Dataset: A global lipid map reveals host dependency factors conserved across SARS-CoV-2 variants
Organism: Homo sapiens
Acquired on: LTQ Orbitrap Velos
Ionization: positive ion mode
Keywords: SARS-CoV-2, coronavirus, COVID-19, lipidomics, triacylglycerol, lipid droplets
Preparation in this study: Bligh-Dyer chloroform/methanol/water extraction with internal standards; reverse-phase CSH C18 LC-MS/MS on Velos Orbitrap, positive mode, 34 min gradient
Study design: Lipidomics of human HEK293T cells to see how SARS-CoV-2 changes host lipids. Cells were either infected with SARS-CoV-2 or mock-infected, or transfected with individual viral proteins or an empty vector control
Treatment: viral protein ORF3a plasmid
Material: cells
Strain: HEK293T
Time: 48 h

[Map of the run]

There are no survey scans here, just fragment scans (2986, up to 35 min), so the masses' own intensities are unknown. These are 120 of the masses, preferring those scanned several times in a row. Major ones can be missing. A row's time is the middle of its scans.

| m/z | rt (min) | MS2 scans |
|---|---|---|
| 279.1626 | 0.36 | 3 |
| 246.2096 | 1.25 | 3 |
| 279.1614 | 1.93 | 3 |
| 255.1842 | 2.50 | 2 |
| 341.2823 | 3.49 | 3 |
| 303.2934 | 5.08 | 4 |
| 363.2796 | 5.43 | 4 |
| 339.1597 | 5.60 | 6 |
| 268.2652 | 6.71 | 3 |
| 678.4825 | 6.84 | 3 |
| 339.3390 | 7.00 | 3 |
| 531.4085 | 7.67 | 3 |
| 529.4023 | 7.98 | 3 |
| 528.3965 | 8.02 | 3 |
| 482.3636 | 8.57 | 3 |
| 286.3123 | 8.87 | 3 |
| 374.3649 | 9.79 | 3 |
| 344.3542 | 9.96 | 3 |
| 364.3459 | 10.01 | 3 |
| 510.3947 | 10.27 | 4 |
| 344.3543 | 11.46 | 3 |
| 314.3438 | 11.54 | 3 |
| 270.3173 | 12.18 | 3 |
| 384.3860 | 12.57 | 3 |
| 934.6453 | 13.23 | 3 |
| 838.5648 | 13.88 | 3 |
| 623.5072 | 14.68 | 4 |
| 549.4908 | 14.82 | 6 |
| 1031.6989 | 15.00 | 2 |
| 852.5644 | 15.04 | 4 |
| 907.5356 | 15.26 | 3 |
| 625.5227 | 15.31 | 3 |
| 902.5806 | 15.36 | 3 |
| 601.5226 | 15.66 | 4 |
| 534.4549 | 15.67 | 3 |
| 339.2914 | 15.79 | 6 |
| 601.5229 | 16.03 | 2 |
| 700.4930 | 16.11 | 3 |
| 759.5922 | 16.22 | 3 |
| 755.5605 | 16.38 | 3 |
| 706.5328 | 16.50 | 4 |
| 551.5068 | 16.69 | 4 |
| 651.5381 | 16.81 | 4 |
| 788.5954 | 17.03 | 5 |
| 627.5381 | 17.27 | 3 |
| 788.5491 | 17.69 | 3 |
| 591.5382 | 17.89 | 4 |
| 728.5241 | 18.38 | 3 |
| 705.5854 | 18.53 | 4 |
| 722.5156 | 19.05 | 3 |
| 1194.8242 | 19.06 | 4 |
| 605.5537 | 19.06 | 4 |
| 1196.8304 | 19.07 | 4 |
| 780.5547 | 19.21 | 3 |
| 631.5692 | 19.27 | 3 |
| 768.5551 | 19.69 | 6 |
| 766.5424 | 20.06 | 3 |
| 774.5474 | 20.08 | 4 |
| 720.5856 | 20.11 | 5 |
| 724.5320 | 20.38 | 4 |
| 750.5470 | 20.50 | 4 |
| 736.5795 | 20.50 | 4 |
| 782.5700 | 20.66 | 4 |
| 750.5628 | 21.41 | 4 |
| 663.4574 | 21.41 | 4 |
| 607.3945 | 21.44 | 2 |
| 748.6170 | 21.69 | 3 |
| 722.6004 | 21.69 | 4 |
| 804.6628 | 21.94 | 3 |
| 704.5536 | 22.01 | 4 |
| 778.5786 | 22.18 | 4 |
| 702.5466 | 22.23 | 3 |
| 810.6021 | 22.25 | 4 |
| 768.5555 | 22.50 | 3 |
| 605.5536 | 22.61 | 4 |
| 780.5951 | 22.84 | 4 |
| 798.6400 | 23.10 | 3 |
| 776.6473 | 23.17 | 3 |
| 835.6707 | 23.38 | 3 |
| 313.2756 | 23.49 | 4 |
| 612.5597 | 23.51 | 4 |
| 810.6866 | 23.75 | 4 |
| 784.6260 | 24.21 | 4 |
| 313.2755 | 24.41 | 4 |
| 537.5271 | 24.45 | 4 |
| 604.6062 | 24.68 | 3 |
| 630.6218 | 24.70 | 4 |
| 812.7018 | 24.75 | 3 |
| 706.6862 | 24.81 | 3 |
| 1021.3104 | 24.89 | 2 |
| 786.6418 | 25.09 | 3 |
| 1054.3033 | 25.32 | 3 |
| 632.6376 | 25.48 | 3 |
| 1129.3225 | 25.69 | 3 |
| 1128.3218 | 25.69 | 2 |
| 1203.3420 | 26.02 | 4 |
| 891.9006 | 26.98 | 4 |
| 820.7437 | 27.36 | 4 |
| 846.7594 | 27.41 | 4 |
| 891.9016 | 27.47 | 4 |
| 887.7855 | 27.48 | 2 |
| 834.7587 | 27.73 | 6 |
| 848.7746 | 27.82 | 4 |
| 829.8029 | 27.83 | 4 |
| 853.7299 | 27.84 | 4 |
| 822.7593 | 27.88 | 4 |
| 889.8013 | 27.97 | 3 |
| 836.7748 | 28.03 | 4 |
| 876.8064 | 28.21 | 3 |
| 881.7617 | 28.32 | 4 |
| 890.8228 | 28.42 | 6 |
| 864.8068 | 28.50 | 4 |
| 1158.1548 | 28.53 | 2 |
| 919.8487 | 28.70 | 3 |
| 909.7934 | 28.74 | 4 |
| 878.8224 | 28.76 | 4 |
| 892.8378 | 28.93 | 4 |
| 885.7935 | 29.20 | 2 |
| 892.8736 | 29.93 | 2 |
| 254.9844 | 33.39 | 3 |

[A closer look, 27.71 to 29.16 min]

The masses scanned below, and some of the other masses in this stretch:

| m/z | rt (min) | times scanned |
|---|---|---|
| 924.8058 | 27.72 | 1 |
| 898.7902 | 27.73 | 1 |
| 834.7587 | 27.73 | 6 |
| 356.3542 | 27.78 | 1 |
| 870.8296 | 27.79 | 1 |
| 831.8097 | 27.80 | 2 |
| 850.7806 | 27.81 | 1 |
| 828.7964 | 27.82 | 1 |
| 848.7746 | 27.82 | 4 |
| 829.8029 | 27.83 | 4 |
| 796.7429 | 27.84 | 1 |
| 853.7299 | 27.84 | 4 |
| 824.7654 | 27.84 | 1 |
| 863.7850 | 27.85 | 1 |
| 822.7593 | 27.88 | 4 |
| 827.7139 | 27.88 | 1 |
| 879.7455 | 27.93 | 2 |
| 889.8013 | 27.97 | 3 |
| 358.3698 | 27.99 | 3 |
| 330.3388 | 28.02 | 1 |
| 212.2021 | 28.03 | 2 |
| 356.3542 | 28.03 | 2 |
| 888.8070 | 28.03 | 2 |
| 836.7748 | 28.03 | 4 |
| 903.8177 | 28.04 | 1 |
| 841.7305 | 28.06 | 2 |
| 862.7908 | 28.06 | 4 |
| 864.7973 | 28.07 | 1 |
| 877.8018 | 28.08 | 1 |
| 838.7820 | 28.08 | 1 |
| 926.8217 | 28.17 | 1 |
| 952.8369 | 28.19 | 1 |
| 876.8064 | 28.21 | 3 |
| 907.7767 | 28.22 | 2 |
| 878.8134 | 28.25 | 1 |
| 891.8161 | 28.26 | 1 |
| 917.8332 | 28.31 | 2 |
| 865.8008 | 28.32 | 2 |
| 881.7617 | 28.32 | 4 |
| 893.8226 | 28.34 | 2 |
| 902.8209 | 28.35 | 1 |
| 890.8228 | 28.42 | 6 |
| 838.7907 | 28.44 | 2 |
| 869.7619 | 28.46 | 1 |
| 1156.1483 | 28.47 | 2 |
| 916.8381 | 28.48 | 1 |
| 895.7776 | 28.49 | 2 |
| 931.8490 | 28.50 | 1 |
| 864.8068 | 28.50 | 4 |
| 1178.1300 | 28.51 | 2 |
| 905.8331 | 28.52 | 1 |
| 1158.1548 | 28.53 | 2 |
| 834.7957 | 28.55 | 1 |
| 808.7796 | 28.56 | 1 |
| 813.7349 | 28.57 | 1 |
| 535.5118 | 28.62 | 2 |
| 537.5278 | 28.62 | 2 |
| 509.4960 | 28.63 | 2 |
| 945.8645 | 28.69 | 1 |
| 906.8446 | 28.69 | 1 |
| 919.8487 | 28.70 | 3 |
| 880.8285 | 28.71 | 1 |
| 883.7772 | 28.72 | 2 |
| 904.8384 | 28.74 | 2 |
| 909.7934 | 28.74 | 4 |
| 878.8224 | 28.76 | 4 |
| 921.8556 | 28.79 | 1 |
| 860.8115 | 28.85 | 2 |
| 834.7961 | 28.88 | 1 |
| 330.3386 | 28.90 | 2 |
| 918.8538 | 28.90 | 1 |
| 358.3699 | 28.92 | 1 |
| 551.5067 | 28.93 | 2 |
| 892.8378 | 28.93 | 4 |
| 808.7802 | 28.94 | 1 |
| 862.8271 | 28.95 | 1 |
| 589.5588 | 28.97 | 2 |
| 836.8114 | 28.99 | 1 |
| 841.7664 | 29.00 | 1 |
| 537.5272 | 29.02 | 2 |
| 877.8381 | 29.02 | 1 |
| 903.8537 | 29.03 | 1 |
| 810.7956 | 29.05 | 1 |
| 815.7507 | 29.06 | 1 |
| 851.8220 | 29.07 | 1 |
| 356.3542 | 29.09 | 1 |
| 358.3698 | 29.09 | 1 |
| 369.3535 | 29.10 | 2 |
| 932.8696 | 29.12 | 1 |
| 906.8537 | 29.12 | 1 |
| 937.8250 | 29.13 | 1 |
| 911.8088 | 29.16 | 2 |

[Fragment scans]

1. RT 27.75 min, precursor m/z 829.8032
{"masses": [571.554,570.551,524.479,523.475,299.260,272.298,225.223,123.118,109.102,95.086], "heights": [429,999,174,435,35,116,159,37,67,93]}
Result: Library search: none. No formula scored well. Fragments with one fitting formula: 109.102 C8H13+, 95.086 C7H11+.

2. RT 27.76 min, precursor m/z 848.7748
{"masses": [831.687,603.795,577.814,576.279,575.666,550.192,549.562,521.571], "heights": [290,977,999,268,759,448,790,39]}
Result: Tentative composition C53H102NO6+. Much of the strong signal is not assigned to this ion.

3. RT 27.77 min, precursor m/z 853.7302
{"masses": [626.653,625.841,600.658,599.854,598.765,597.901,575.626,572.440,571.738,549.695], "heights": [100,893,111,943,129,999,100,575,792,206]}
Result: Composition C53H98NaO6+; not identified further. This scan alone may not settle the call. Much of the strong signal is not assigned to this ion.

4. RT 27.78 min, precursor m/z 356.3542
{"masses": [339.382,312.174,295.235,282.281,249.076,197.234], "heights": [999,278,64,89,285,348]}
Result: Composition C22H46NO2+; not identified further.

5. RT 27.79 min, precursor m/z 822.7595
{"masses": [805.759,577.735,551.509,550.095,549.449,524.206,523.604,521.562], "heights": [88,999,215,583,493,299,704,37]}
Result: Tentative composition C51H100NO6+.

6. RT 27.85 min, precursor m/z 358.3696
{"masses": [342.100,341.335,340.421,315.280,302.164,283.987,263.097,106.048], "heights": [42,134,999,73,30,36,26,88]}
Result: Tentative composition C22H48NO2+. Much of the strong signal is not assigned to this ion.

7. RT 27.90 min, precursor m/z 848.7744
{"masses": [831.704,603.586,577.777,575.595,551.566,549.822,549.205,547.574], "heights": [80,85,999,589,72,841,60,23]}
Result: Tentative composition C53H102NO6+. Much of the strong signal is not assigned to this ion.

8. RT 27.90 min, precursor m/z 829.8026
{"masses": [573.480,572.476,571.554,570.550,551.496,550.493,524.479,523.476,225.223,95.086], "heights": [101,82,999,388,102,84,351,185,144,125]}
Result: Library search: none. No formula scored well. Fragments with one fitting formula: 95.086 C7H11+.

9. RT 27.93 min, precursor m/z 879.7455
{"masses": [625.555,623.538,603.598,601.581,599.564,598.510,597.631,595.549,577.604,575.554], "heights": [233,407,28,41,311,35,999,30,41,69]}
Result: Composition C55H100NaO6+; not identified further. This scan alone may not settle the call.

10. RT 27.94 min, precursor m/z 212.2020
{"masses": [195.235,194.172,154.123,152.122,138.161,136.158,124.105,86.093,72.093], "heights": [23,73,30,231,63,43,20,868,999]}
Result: Composition C13H26NO+; not identified further. This scan alone may not settle the call. Much of the strong signal is not assigned to this ion.

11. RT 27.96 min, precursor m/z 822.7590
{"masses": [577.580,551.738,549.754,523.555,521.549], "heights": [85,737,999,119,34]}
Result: Tentative composition C51H100NO6+.

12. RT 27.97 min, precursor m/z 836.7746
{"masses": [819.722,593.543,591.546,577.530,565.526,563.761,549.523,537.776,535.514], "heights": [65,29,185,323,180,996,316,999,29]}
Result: Composition C52H102NO6+; not identified further.

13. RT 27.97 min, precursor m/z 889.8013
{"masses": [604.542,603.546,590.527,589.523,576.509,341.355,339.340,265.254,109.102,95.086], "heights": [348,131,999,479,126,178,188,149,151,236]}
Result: Tentative composition C55H105N2O6+. This ion alone may not settle the call.
Peak formulas, by exact mass:
  95.086 C7H11+
  109.102 C8H13+
  265.254 C18H33O+
  341.355 C21H45N2O+
  589.523 C38H69O4+

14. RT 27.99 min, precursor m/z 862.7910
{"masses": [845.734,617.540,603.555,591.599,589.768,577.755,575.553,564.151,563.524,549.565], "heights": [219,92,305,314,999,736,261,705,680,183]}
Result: Composition C54H104NO6+; not identified further. This scan alone may not settle the call.

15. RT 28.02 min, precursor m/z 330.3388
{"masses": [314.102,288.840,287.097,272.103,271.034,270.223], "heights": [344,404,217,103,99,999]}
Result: Tentative composition C20H44NO2+.

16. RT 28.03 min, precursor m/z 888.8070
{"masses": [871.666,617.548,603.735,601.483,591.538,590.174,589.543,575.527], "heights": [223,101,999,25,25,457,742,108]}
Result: Composition C56H106NO6+; not identified further. This scan alone may not settle the call.

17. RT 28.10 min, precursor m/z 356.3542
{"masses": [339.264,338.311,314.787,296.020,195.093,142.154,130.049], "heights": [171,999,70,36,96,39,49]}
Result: Composition C22H46NO2+; not identified further. Much of the strong signal is not assigned to this ion.

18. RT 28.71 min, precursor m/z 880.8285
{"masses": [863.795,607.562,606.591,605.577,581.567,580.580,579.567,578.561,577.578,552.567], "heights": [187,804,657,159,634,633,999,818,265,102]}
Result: Tentative composition C55H108NO6+. What was isolated is the M+2 isotope of that ion.

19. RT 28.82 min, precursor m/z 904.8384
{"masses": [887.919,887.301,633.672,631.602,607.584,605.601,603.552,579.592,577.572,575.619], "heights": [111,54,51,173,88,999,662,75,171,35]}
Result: Composition C57H110NO6+; not identified further. This scan alone may not settle the call.

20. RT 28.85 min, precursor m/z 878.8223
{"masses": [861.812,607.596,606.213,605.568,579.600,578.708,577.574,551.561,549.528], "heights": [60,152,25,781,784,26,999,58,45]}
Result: Tentative composition C55H108NO6+.

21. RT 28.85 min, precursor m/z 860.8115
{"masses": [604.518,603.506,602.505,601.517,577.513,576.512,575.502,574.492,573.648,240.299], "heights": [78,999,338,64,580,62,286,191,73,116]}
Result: Composition C55H106NO5+; not identified further. This scan alone may not settle the call. Much of the strong signal is not assigned to this ion.

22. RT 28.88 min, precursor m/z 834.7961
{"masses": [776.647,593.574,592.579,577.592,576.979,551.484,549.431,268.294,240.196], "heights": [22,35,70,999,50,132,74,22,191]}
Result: Tentative composition C53H104NO5+. This scan alone may not settle the call.

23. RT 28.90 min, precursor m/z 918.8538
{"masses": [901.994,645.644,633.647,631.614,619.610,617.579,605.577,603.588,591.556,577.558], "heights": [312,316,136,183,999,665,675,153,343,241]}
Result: Tentative composition C58H112NO6+. Likely class: Glycerolipids.
Peak formulas, by exact mass:
  577.558 C38H73O3+
  617.579 C40H75NO3+•

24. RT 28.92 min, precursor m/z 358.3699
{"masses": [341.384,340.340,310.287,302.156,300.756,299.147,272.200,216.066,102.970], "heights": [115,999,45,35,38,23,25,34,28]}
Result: Tentative composition C22H48NO2+.

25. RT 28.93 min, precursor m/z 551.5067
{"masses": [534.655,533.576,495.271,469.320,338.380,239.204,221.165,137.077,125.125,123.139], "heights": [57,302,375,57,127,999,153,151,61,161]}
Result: Composition C35H67O4+; not identified further. This scan alone may not settle the call.

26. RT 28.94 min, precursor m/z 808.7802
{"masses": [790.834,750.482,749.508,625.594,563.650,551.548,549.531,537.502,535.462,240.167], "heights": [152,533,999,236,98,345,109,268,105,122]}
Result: Tentative composition C51H102NO5+. Much of the strong signal is not assigned to this ion.

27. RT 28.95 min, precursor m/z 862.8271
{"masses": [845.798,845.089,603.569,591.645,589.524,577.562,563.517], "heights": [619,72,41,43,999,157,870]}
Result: Composition C55H108NO5+; not identified further. Much of the strong signal is not assigned to this ion.

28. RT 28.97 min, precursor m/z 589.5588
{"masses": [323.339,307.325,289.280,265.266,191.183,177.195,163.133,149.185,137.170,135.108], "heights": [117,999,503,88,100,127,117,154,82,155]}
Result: Tentative composition C39H73O3+. This scan alone may not settle the call. Much of the strong signal is not assigned to this ion.

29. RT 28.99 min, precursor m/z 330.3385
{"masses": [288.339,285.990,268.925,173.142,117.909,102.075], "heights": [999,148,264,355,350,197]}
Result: Tentative composition C20H44NO2+.

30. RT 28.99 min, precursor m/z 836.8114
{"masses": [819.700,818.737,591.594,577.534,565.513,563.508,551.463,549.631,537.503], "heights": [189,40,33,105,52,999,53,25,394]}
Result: Tentative composition C53H106NO5+. Much of the strong signal is not assigned to this ion.

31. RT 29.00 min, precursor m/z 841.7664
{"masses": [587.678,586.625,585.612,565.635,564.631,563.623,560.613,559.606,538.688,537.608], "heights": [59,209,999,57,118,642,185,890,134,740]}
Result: Composition C53H102NaO5+; not identified further. This ion alone may not settle the call.

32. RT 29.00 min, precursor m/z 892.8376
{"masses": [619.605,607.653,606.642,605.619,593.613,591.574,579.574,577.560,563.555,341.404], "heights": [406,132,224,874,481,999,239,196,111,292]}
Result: Tentative composition C56H110NO6+.
Peak formulas, by exact mass:
  577.560 C38H73O3+
  579.574 C38H75O3+
  591.574 C39H75O3+
  619.605 C41H79O3+

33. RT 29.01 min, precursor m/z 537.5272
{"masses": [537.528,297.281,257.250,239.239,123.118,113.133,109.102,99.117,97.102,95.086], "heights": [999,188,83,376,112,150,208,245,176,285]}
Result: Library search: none. Tentative formulas, best first: C35H69O3+ 0.89. Top candidate: [M+H]+ of C35H68O3. If C35H69O3+: fragment formulas: 297.281 C19H37O2+, 257.250 C16H33O2+, 239.239 C16H31O+, 123.118 C9H15+, 113.133 C8H17+, 109.102 C8H13+, 99.117 C7H15+, 97.102 C7H13+, 95.086 C7H11+.

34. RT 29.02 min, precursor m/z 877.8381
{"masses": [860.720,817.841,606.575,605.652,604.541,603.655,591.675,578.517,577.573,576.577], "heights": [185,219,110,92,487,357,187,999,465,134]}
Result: Tentative composition C55H109N2O5+. This scan alone may not settle the call.

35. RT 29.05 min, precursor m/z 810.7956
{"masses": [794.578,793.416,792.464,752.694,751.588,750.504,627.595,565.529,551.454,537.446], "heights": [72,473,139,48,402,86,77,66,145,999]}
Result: Tentative composition C51H104NO5+. Much of the strong signal is not assigned to this ion.

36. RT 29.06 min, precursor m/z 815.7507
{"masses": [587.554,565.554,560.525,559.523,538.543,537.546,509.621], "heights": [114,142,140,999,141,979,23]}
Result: Tentative composition C51H100NaO5+. This ion alone may not settle the call.

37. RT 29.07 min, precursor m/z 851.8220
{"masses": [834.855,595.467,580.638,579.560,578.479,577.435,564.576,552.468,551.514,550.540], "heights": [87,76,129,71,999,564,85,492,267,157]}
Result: Tentative composition C53H107N2O5+. This scan alone may not settle the call.

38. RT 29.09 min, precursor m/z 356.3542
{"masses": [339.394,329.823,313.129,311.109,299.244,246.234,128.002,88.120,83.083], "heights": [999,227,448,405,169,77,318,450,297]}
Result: Composition C22H46NO2+; not identified further. Much of the strong signal is not assigned to this ion.

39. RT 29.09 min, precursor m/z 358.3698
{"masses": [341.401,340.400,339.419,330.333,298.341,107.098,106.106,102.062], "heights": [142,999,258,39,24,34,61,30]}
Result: Tentative composition C22H48NO2+.

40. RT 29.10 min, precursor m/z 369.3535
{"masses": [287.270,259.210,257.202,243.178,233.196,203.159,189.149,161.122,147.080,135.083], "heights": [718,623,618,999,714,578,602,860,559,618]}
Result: Composition C27H45+; not identified further. This scan alone may not settle the call. Much of the strong signal is not assigned to this ion.

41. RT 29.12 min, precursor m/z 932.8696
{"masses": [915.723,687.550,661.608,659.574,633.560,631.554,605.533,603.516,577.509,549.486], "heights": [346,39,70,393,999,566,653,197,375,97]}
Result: Composition C59H114NO6+; not identified further. Much of the strong signal is not assigned to this ion.

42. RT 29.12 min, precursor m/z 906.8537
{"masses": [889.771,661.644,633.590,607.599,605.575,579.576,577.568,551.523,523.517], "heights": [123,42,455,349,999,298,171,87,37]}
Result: Composition C57H112NO6+; not identified further.

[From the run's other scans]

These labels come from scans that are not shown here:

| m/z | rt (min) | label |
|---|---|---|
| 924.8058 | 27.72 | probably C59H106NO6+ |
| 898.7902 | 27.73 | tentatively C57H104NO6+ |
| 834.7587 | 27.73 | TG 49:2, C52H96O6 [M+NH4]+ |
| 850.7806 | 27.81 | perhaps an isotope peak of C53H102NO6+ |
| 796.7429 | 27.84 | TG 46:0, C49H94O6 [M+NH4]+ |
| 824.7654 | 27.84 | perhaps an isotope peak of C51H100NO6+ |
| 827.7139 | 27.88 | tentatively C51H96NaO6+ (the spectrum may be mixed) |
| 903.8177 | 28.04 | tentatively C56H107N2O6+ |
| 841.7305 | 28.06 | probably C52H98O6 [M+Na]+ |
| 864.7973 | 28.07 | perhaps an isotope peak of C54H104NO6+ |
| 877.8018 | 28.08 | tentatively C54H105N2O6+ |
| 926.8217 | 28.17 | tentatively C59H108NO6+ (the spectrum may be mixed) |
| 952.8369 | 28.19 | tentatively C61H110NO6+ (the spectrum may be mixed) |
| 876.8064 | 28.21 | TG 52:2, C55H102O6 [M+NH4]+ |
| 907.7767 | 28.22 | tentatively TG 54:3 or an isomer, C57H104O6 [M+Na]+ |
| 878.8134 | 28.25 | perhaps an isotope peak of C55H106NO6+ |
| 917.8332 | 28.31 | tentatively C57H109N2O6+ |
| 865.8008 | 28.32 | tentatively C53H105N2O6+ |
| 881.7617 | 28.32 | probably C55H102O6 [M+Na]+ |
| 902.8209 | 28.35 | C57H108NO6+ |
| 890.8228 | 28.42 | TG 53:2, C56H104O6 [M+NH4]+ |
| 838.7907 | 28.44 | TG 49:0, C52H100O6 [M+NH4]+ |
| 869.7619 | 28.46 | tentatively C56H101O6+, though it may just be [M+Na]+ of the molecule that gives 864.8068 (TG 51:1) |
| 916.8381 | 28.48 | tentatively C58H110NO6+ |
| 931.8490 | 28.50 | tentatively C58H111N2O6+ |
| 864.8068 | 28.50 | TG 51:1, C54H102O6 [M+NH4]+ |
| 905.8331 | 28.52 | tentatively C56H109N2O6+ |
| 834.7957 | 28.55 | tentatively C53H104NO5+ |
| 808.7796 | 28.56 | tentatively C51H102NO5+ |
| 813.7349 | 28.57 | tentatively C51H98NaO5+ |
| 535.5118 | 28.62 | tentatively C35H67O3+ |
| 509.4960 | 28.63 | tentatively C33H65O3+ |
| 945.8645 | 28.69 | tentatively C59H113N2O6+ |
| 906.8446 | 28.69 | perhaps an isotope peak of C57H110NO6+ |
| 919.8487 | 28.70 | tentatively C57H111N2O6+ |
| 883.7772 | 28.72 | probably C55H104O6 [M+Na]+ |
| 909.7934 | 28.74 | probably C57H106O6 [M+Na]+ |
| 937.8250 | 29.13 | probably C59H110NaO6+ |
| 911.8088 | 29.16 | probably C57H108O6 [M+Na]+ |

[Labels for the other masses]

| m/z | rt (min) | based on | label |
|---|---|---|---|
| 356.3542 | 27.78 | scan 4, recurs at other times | probably C22H46NO2+ (perhaps background, or a peak's tail) |
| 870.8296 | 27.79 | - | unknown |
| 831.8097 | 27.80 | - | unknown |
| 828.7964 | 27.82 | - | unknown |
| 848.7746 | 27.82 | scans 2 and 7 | tentatively C53H102NO6+ (the spectrum may be mixed) |
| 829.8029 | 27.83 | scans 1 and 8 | unknown |
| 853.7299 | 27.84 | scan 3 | probably C53H98NaO6+ (the spectrum may be mixed) |
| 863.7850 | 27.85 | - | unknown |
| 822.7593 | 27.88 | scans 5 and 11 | tentatively C51H100NO6+ |
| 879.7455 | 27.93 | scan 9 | probably C55H100NaO6+ |
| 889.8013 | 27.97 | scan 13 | tentatively C55H105N2O6+ |
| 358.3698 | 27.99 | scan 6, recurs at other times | tentatively C22H48NO2+ (the spectrum may be mixed) (perhaps background, or a peak's tail) |
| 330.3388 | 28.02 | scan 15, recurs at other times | tentatively C20H44NO2+ (perhaps background, or a peak's tail) |
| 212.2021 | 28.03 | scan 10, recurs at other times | probably C13H26NO+ (the spectrum may be mixed) (perhaps background, or a peak's tail) |
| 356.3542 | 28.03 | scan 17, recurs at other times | probably C22H46NO2+ (the spectrum may be mixed) (perhaps background, or a peak's tail) |
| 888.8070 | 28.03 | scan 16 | probably C56H106NO6+ |
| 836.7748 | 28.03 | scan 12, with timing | probably [M+NH4]+ of the molecule that gives 841.7305 (C52H98O6) |
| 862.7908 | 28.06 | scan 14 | probably C54H104NO6+ |
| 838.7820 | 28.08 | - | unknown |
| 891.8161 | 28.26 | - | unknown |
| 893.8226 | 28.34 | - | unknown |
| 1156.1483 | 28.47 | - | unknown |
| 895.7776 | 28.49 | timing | probably [M+Na]+ of the molecule that gives 890.8228 (TG 53:2) |
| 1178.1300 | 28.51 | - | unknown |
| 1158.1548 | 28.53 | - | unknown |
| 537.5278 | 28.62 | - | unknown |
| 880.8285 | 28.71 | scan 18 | perhaps an isotope peak of C55H108NO6+ |
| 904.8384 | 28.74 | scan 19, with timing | probably [M+NH4]+ of the molecule that gives 909.7934 (C57H106O6) |
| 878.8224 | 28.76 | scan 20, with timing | probably [M+NH4]+ of the molecule that gives 883.7772 (C55H104O6) |
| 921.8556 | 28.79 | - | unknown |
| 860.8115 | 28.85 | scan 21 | probably C55H106NO5+ (the spectrum may be mixed) |
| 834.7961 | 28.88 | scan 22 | tentatively C53H104NO5+ |
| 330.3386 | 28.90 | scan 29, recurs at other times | tentatively C20H44NO2+ (perhaps background, or a peak's tail) |
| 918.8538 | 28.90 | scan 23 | tentatively C58H112NO6+ |
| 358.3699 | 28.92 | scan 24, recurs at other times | tentatively C22H48NO2+ (perhaps background, or a peak's tail) |
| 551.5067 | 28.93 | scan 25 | probably C35H67O4+ |
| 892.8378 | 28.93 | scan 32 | tentatively C56H110NO6+ |
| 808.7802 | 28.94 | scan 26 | tentatively C51H102NO5+ (the spectrum may be mixed) |
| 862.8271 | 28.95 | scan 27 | probably C55H108NO5+ (the spectrum may be mixed) |
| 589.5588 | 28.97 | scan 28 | tentatively C39H73O3+ (the spectrum may be mixed) |
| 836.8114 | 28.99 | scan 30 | tentatively C53H106NO5+ (the spectrum may be mixed) |
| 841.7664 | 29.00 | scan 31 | probably C53H102NaO5+ |
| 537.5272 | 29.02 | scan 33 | unknown |
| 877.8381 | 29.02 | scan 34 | tentatively C55H109N2O5+ |
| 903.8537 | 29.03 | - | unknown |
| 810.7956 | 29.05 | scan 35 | tentatively C51H104NO5+ (the spectrum may be mixed) |
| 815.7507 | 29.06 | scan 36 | tentatively C51H100NaO5+ |
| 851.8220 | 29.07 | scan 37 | tentatively C53H107N2O5+ |
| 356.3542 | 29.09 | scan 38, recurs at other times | probably C22H46NO2+ (the spectrum may be mixed) (perhaps background, or a peak's tail) |
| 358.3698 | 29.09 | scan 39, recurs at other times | tentatively C22H48NO2+ (perhaps background, or a peak's tail) |
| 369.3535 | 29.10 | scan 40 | probably C27H45+ (the spectrum may be mixed) |
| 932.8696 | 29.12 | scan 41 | probably C59H114NO6+ (the spectrum may be mixed) |
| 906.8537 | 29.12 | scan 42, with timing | probably [M+NH4]+ of the molecule that gives 911.8088 (C57H108O6) |

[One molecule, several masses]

- At 28.06 min, 2 masses probably come from one molecule, C52H98O6: 841.7305 [M+Na]+ and 836.7748 [M+NH4]+.
- At 28.42 min, 2 masses probably come from one molecule, TG 53:2 (C56H104O6): 890.8228 [M+NH4]+ and 895.7776 [M+Na]+.
- At 28.72 min, 2 masses probably come from one molecule, C55H104O6: 883.7772 [M+Na]+ and 878.8224 [M+NH4]+.
- At 28.74 min, 2 masses probably come from one molecule, C57H106O6: 909.7934 [M+Na]+ and 904.8384 [M+NH4]+.
- At 29.16 min, 2 masses probably come from one molecule, C57H108O6: 911.8088 [M+Na]+ and 906.8537 [M+NH4]+.